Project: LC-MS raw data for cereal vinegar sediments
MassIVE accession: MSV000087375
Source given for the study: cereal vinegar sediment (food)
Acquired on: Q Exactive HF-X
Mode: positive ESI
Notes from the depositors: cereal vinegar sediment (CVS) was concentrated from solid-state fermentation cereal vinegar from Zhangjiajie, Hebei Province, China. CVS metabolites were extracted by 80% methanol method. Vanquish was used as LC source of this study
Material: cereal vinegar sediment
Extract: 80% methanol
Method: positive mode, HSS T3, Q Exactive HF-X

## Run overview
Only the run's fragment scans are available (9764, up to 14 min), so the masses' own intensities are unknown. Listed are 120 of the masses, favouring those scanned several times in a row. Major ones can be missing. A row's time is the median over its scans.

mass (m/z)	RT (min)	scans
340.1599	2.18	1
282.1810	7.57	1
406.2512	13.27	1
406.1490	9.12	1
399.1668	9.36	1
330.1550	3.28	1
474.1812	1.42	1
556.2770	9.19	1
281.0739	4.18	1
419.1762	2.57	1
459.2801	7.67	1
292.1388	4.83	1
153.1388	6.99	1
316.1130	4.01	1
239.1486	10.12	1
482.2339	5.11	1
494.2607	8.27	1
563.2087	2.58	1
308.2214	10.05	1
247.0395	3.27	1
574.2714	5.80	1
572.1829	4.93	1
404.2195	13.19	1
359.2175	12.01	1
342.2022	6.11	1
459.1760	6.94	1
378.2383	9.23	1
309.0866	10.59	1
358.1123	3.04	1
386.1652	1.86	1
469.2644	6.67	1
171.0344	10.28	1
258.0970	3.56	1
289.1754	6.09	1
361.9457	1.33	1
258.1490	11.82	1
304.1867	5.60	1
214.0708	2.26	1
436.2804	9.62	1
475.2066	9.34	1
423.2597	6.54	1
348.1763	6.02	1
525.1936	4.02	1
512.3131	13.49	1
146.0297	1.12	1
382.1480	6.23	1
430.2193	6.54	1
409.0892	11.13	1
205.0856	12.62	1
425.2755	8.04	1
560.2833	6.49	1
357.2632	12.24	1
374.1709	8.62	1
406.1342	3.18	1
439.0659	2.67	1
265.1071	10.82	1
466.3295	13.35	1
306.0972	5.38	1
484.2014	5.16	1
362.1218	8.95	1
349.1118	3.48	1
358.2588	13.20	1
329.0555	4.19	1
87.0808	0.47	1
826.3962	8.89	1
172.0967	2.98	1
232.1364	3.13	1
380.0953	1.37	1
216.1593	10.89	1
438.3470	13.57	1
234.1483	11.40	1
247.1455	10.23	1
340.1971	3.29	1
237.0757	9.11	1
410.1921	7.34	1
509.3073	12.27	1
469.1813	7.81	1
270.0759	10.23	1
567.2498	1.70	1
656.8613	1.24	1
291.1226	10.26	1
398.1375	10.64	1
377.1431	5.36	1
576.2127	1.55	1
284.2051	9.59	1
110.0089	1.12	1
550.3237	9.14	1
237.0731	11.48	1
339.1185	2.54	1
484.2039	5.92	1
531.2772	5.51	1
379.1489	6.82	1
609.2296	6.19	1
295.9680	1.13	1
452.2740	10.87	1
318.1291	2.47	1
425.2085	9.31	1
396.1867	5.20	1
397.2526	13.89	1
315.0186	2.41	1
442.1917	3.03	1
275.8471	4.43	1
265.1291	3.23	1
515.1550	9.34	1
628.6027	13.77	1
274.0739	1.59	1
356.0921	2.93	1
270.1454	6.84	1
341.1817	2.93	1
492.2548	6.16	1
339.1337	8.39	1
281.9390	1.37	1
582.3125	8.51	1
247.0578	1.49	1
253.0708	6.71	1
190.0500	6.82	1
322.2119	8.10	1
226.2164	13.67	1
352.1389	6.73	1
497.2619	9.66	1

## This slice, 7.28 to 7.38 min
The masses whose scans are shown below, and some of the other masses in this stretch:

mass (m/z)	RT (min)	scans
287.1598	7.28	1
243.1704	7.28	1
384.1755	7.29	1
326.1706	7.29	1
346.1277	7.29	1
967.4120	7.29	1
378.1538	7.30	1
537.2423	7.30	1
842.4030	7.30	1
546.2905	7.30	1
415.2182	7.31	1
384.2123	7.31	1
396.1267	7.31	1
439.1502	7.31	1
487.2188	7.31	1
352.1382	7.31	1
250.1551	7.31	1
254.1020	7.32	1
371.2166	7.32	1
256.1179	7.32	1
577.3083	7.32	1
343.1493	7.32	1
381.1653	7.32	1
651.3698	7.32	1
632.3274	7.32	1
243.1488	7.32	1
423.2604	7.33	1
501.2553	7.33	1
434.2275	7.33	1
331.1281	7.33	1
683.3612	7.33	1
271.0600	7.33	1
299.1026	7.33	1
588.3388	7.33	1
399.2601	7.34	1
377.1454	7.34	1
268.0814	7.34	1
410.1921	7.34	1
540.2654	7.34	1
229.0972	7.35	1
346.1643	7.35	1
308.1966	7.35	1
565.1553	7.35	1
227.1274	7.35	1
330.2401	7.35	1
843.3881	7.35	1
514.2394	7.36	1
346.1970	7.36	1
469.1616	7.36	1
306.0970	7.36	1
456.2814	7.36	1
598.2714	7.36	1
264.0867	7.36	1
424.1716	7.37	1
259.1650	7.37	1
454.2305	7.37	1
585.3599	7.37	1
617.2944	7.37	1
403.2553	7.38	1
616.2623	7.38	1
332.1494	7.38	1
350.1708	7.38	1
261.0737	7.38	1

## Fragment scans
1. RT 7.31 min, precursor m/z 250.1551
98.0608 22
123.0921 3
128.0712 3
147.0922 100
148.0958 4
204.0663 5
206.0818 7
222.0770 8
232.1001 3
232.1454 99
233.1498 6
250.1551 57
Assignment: Best ion formula, uncertain: C13H20N3O2+. (p = 0.84).
Annotated peaks: 98.0608 = C5H8NO+ | 147.0922 = C9H11N2+ | 232.1454 = C13H18N3O+ | 250.1551 = C13H20N3O2+ (precursor)

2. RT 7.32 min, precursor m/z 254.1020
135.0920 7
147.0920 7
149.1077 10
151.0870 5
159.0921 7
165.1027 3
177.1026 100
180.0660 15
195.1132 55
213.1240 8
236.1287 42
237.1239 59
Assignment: Best ion formula, uncertain: C12H16NO5+. Another ion of the same compound would help confirm this. Much of the strong signal is not assigned to this ion.

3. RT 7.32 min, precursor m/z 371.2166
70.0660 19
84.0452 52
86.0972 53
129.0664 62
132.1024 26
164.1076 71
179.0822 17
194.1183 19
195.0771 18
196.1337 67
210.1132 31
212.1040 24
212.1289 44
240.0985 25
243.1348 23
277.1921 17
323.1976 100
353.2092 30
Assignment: C18H31N2O6+; most likely C18H30N2O6 as [M+H]+. No structure assigned. (p = 0.83).
Annotated peaks: 70.0660 = C4H8N+ | 84.0452 = C4H6NO+ | 86.0972 = C5H12N+ | 129.0664 = C5H9N2O2+ | 132.1024 = C6H14NO2+ | 164.1076 = C10H14NO+ | 179.0822 = C9H11N2O2+ | 194.1183 = C11H16NO2+ | 195.0771 = C9H11N2O3+ | 196.1337 = C11H18NO2+ | 210.1132 = C11H16NO3+ | 212.1289 = C11H18NO3+ | 243.1348 = C11H19N2O4+ | 277.1921 = C16H25N2O2+ | 323.1976 = C17H27N2O4+ | 353.2092 = C18H29N2O5+

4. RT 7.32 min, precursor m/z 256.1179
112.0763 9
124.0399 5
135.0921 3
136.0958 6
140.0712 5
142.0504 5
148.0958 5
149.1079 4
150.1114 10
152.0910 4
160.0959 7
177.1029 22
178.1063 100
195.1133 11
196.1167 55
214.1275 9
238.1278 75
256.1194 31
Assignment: Best ion formula, uncertain: C12H18NO5+. Another ion of the same compound would help confirm this.

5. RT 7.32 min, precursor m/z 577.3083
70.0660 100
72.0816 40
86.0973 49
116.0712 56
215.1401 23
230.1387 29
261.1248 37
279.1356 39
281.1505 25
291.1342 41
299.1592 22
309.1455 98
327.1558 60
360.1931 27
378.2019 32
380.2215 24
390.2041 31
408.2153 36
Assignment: By mass alone: 116.0712 C5H10NO2+, 86.0973 C5H12N+, 72.0816 C4H10N+, 70.0660 C4H8N+. Often a marker: 86.0973 (leucine or isoleucine immonium), 70.0660 (proline immonium); isomers are possible. No formula scored well. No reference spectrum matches.

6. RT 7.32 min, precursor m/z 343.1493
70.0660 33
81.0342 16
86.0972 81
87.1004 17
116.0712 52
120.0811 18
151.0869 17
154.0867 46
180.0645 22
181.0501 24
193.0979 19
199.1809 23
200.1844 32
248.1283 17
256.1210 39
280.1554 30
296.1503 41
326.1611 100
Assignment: Best ion formula, uncertain: C15H23N2O7+. Another ion of the same compound would help confirm this. (p = 0.56).
Annotated peaks: 70.0660 = C4H8N+ | 81.0342 = C5H5O+ | 86.0972 = C5H12N+ | 116.0712 = C5H10NO2+ | 120.0811 = C8H10N+ | 151.0869 = C8H11N2O+ | 154.0867 = C8H12NO2+ | 181.0501 = C9H9O4+ | 193.0979 = C10H13N2O2+ | 248.1283 = C14H18NO3+

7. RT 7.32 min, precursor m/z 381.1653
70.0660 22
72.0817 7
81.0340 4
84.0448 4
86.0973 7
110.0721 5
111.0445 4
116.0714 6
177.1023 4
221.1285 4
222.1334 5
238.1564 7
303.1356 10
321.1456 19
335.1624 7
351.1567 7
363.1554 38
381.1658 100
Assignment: Formula only (level 4): C18H24N2O7, [M+H]+.
Annotated peaks: 70.0660 = C4H8N+ | 72.0817 = C4H10N+ | 81.0340 = C5H5O+ | 84.0448 = C4H6NO+ | 86.0973 = C5H12N+ | 111.0445 = C6H7O2+ | 116.0714 = C5H10NO2+ | 177.1023 = C10H13N2O+ | 303.1356 = C16H19N2O4+ | 321.1456 = C16H21N2O5+ | 335.1624 = C17H23N2O5+ | 351.1567 = C17H23N2O6+ | 363.1554 = C18H23N2O6+ | 381.1658 = C18H25N2O7+ (precursor)

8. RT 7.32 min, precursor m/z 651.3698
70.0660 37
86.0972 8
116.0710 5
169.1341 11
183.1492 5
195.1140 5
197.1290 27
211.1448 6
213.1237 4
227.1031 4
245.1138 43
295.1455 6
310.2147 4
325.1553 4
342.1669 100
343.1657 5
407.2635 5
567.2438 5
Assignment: By mass alone: 169.1341 C9H17N2O+, 116.0710 C5H10NO2+, 86.0972 C5H12N+, 70.0660 C4H8N+. Often a marker: 70.0660 (proline immonium); isomers are possible. No formula scored well. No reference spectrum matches.

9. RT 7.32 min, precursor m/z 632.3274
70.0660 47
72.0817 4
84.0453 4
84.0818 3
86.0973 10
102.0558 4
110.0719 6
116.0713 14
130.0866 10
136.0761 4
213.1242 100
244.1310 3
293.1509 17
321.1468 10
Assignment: Ion formula C31H46N5O9+; adduct and structure open. (p = 0.98).
Annotated peaks: 70.0660 = C4H8N+ | 86.0973 = C5H12N+ | 110.0719 = C5H8N3+ | 116.0713 = C5H10NO2+ | 130.0866 = C6H12NO2+ | 136.0761 = C8H10NO+ | 213.1242 = C10H17N2O3+ | 293.1509 = C15H21N2O4+ | 321.1468 = C16H21N2O5+

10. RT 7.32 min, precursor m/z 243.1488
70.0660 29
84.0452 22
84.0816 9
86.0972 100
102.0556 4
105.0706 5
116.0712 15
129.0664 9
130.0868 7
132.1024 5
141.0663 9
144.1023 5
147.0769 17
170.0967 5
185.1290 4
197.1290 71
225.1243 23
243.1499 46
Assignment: Best ion formula, uncertain: C15H19N2O+. (p = 0.57).
Annotated peaks: 70.0660 = C4H8N+ | 84.0452 = C4H6NO+ | 84.0816 = C5H10N+ | 86.0972 = C5H12N+ | 105.0706 = C8H9+ | 170.0967 = C12H12N+ | 243.1499 = C15H19N2O+ (precursor)

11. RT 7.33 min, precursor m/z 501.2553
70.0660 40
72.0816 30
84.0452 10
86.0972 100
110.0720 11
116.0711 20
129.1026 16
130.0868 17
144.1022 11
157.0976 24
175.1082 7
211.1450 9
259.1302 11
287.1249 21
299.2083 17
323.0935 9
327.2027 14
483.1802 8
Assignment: By mass alone: 157.0976 C7H13N2O2+, 144.1022 C7H14NO2+, 130.0868 C6H12NO2+, 129.1026 C6H13N2O+, 116.0711 C5H10NO2+, 110.0720 C5H8N3+, 86.0972 C5H12N+, 84.0452 C4H6NO+, 72.0816 C4H10N+, 70.0660 C4H8N+. Often a marker: 86.0972 (leucine or isoleucine immonium), 70.0660 (proline immonium); isomers are possible. Ranked ion formulas (unconfirmed): C22H37N4O9+, score 0.21. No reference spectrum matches.

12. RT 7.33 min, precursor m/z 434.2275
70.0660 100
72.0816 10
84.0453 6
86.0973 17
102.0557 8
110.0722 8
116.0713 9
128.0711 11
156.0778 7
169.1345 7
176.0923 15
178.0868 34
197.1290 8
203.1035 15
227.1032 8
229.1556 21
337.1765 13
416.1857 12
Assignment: By mass alone: 169.1345 C9H17N2O+, 156.0778 C6H10N3O2+, 128.0711 C6H10NO2+, 116.0713 C5H10NO2+, 110.0722 C5H8N3+, 102.0557 C4H8NO2+, 86.0973 C5H12N+, 84.0453 C4H6NO+, 72.0816 C4H10N+, 70.0660 C4H8N+. Often a marker: 86.0973 (leucine or isoleucine immonium), 70.0660 (proline immonium); isomers are possible. No formula scored well. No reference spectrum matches.

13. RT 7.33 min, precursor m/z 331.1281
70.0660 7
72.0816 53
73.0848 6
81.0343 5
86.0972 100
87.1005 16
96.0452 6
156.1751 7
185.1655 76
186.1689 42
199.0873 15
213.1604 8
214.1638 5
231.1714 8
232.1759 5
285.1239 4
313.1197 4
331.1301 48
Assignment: Ion formula C17H19N2O5+; adduct and structure open. Another ion of the same compound would help confirm this. (p = 0.90).
Annotated peaks: 70.0660 = C4H8N+ | 72.0816 = C4H10N+ | 81.0343 = C5H5O+ | 86.0972 = C5H12N+ | 96.0452 = C5H6NO+ | 199.0873 = C12H11N2O+ | 285.1239 = C16H17N2O3+ | 313.1197 = C17H17N2O4+ | 331.1301 = C17H19N2O5+ (precursor)

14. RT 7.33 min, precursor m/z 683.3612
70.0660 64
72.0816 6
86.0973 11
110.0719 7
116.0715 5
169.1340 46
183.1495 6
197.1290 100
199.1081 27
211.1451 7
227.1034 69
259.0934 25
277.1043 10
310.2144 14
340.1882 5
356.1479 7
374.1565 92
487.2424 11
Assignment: C31H51N6O11+; most likely C31H50N6O11 as [M+H]+. No structure assigned. (p = 0.99).
Annotated peaks: 70.0660 = C4H8N+ | 72.0816 = C4H10N+ | 86.0973 = C5H12N+ | 110.0719 = C5H8N3+ | 116.0715 = C5H10NO2+ | 169.1340 = C9H17N2O+ | 183.1495 = C10H19N2O+ | 197.1290 = C10H17N2O2+ | 199.1081 = C9H15N2O3+ | 211.1451 = C11H19N2O2+ | 227.1034 = C10H15N2O4+ | 259.0934 = C10H15N2O6+ | 277.1043 = C10H17N2O7+ | 310.2144 = C16H28N3O3+ | 340.1882 = C16H26N3O5+ | 487.2424 = C21H35N4O9+

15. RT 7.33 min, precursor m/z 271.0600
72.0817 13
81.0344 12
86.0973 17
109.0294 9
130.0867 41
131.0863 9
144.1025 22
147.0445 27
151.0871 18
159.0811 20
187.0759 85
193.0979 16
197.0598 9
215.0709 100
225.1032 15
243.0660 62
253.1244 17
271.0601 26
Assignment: Mass differences fit CO to 243.0660. By mass alone: 151.0871 C8H11N2O+, 131.0863 C10H11+, 130.0867 C6H12NO2+, 109.0294 C6H5O2+, 86.0973 C5H12N+, 81.0344 C5H5O+. Often a marker: 86.0973 (leucine or isoleucine immonium); isomers are possible. No formula scored well. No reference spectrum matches.

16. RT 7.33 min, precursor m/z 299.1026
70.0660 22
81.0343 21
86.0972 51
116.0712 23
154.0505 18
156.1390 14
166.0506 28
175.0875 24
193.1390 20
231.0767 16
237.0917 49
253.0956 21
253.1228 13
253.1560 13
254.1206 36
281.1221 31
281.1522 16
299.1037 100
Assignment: By mass alone: 154.0505 C7H8NO3+, 116.0712 C5H10NO2+, 86.0972 C5H12N+, 81.0343 C5H5O+, 70.0660 C4H8N+. Often a marker: 86.0972 (leucine or isoleucine immonium), 70.0660 (proline immonium); isomers are possible. No formula scored well. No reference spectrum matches.

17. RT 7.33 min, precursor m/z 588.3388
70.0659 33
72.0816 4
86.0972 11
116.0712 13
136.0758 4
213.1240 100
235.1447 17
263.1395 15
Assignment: Ion formula C30H46N5O7+; adduct and structure open. (p = 1.00). Class: Polypeptides.
Annotated peaks: 70.0659 = C4H8N+ | 86.0972 = C5H12N+ | 116.0712 = C5H10NO2+ | 136.0758 = C8H10NO+ | 213.1240 = C10H17N2O3+ | 235.1447 = C13H19N2O2+ | 263.1395 = C14H19N2O3+

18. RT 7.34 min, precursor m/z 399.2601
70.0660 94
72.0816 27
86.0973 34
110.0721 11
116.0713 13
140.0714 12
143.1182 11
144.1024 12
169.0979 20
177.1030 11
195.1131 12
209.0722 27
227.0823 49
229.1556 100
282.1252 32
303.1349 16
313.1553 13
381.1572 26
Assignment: C19H35N4O5+; most likely C19H34N4O5 as [M+H]+. No structure assigned. (p = 0.98).
Structure candidates for C19H34N4O5 [M+H]+, most likely first: CCC(C)C(NC(=O)C1CCCN1C(=O)C(NC(=O)C(C)N)C(C)C)C(=O)O, p=0.17 | CCC(C)C(NC(=O)C1CCCN1C(=O)C(C)NC(=O)C(N)C(C)C)C(=O)O (in silico), p=0.05 | none of these, p=0.78
Annotated peaks: 70.0660 = C4H8N+ | 72.0816 = C4H10N+ | 86.0973 = C5H12N+ | 110.0721 = C5H8N3+ | 116.0713 = C5H10NO2+ | 140.0714 = C7H10NO2+ | 143.1182 = C7H15N2O+ | 144.1024 = C7H14NO2+ | 169.0979 = C8H13N2O2+ | 177.1030 = C10H13N2O+ | 195.1131 = C10H15N2O2+ | 209.0722 = C13H9N2O+ | 229.1556 = C11H21N2O3+

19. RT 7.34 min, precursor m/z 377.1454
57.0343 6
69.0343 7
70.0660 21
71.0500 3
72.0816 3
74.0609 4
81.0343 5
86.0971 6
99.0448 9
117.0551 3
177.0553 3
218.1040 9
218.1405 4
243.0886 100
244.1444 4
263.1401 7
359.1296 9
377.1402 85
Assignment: Level 3: C17H20N4O6 | [M+H]+ | Riboflavin or isomer | C(O)(CO)C(O)C(O)Cn1c2nc(=O)[nH]c(=O)c-2nc2cc(C)c(C)cc21.
Annotated peaks: 57.0343 = C3H5O+ | 69.0343 = C4H5O+ | 71.0500 = C4H7O+ | 81.0343 = C5H5O+ | 99.0448 = C5H7O2+ | 117.0551 = C5H9O3+ | 243.0886 = C12H11N4O2+

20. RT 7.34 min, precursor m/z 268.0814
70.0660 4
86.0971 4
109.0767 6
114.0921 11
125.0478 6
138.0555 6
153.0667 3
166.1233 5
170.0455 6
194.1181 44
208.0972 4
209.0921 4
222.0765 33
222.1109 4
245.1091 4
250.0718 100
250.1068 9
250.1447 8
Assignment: C12H14NO6+; most likely C12H13NO6 as [M+H]+. No structure assigned. (p = 0.86).
Annotated peaks: 138.0555 = C7H8NO2+ | 170.0455 = C7H8NO4+ | 222.0765 = C11H12NO4+ | 250.0718 = C12H12NO5+

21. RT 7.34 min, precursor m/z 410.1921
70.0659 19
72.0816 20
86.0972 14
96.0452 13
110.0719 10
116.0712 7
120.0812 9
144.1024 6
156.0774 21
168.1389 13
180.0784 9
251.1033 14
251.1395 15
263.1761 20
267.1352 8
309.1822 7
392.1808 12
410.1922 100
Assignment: Ranked ion formulas (unconfirmed): C19H28N3O7+, score 0.87. If right, neutral C19H27N3O7, [M+H]+. Under C19H28N3O7+: assigned product ions: 309.1822 C16H25N2O4+, 267.1352 C13H19N2O4+, 263.1761 C15H23N2O2+, 251.1395 C13H19N2O3+, 251.1033 C12H15N2O4+, 180.0784 C8H10N3O2+, 168.1389 C10H18NO+, 156.0774 C6H10N3O2+, 144.1024 C7H14NO2+, 120.0812 C8H10N+, 116.0712 C5H10NO2+, 110.0719 C5H8N3+, 96.0452 C5H6NO+, 86.0972 C5H12N+, 72.0816 C4H10N+, 70.0659 C4H8N+. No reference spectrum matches.

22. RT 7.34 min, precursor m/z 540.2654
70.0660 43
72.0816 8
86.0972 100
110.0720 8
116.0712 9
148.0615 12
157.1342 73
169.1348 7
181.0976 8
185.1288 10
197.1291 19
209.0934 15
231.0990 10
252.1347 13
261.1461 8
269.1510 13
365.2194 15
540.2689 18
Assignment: C24H38N5O9+; most likely C24H37N5O9 as [M+H]+. No structure assigned. (p = 0.82).
Annotated peaks: 70.0660 = C4H8N+ | 72.0816 = C4H10N+ | 86.0972 = C5H12N+ | 110.0720 = C5H8N3+ | 116.0712 = C5H10NO2+ | 157.1342 = C8H17N2O+ | 169.1348 = C9H17N2O+ | 181.0976 = C9H13N2O2+ | 185.1288 = C9H17N2O2+ | 197.1291 = C10H17N2O2+ | 209.0934 = C10H13N2O3+ | 231.0990 = C9H15N2O5+ | 252.1347 = C12H18N3O3+ | 261.1461 = C11H21N2O5+ | 269.1510 = C13H21N2O4+ | 540.2689 = C24H38N5O9+ (precursor)

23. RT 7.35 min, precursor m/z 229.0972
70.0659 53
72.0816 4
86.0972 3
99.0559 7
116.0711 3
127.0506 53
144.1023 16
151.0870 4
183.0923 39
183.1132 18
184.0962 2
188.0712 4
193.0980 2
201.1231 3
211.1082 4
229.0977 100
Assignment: Best ion formula, uncertain: C13H13N2O2+. (p = 0.84).
Annotated peaks: 70.0659 = C4H8N+ | 99.0559 = C4H7N2O+ | 127.0506 = C5H7N2O2+ | 183.0923 = C12H11N2+ | 188.0712 = C11H10NO2+ | 229.0977 = C13H13N2O2+ (precursor)

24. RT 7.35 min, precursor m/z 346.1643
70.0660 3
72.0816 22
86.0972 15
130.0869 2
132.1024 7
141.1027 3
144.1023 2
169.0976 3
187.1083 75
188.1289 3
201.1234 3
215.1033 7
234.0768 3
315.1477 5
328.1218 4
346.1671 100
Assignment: By mass alone: 132.1024 C6H14NO2+, 86.0972 C5H12N+, 72.0816 C4H10N+. Often a marker: 86.0972 (leucine or isoleucine immonium); isomers are possible. No formula scored well. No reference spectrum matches.

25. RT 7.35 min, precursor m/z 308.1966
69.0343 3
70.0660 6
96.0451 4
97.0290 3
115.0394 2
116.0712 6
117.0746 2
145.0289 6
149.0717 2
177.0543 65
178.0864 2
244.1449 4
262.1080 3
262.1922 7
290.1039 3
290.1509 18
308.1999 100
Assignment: Best ion formula, uncertain: C16H26N3O3+. (p = 0.72).
Annotated peaks: 70.0660 = C4H8N+ | 96.0451 = C5H6NO+ | 97.0290 = C5H5O2+ | 116.0712 = C5H10NO2+ | 145.0289 = C9H5O2+ | 177.0543 = C8H7N3O2+• | 244.1449 = C14H18N3O+ | 262.1922 = C15H24N3O+ | 308.1999 = C16H26N3O3+ (precursor)

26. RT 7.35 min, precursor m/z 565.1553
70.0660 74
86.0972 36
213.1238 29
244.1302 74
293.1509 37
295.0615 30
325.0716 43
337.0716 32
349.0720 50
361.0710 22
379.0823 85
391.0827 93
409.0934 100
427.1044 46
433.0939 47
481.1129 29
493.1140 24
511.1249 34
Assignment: By mass alone: 86.0972 C5H12N+, 70.0660 C4H8N+. Often a marker: 86.0972 (leucine or isoleucine immonium), 70.0660 (proline immonium); isomers are possible. No formula scored well. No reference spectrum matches.

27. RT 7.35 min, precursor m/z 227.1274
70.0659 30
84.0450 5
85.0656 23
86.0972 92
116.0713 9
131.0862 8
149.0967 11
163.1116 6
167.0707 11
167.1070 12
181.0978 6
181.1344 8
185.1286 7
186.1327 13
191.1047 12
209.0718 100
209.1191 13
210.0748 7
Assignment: Mass differences fit H2O to 209.1191, C2H4O2 to 167.1070. By mass alone: 149.0967 C10H13O+, 86.0972 C5H12N+, 85.0656 C5H9O+, 70.0659 C4H8N+. Often a marker: 86.0972 (leucine or isoleucine immonium), 70.0659 (proline immonium); isomers are possible. No formula scored well. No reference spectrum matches.

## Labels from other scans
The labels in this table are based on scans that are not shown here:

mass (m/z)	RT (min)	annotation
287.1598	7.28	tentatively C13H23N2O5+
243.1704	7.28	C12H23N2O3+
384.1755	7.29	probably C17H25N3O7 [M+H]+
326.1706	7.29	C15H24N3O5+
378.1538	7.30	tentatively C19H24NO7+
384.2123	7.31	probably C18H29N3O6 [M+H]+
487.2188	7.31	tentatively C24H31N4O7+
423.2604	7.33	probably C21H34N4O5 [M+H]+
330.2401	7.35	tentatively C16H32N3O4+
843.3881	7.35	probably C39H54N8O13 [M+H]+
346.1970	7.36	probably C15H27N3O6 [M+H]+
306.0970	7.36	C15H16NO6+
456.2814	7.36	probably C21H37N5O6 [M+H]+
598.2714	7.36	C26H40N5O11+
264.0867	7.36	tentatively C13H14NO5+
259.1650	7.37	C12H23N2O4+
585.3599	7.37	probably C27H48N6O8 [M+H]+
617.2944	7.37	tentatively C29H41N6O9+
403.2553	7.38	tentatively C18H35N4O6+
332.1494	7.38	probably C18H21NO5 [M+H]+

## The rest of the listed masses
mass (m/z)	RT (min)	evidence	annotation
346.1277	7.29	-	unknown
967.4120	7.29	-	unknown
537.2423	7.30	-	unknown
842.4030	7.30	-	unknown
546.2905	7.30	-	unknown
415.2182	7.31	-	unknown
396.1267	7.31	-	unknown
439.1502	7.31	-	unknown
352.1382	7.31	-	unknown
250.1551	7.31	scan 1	tentatively C13H20N3O2+
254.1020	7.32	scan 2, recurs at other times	tentatively C12H16NO5+ (the spectrum may be mixed) (perhaps background, or a peak's tail)
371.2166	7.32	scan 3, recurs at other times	probably C18H30N2O6 [M+H]+ (perhaps background, or a peak's tail)
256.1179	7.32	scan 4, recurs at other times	tentatively C12H18NO5+ (perhaps background, or a peak's tail)
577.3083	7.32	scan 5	unknown
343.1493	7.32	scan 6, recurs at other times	tentatively C15H23N2O7+ (perhaps background, or a peak's tail)
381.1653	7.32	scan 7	probably C18H24N2O7 [M+H]+
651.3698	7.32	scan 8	unknown
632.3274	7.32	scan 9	C31H46N5O9+
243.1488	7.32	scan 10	tentatively C15H19N2O+
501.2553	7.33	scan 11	unknown
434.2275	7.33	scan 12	unknown
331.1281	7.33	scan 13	probably C17H19N2O5+
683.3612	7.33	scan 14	probably C31H50N6O11 [M+H]+
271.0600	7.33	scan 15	unknown
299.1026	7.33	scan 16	unknown
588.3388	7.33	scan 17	C30H46N5O7+
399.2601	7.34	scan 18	probably C19H34N4O5 [M+H]+
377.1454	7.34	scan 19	tentatively Riboflavin or an isomer, C17H20N4O6 [M+H]+
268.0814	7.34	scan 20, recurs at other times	probably C12H13NO6 [M+H]+ (perhaps background, or a peak's tail)
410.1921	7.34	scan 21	unknown
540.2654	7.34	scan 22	probably C24H37N5O9 [M+H]+
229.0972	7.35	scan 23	tentatively C13H13N2O2+
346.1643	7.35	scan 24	unknown
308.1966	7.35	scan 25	tentatively C16H26N3O3+
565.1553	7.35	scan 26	unknown
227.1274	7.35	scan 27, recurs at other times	unknown (perhaps background, or a peak's tail)
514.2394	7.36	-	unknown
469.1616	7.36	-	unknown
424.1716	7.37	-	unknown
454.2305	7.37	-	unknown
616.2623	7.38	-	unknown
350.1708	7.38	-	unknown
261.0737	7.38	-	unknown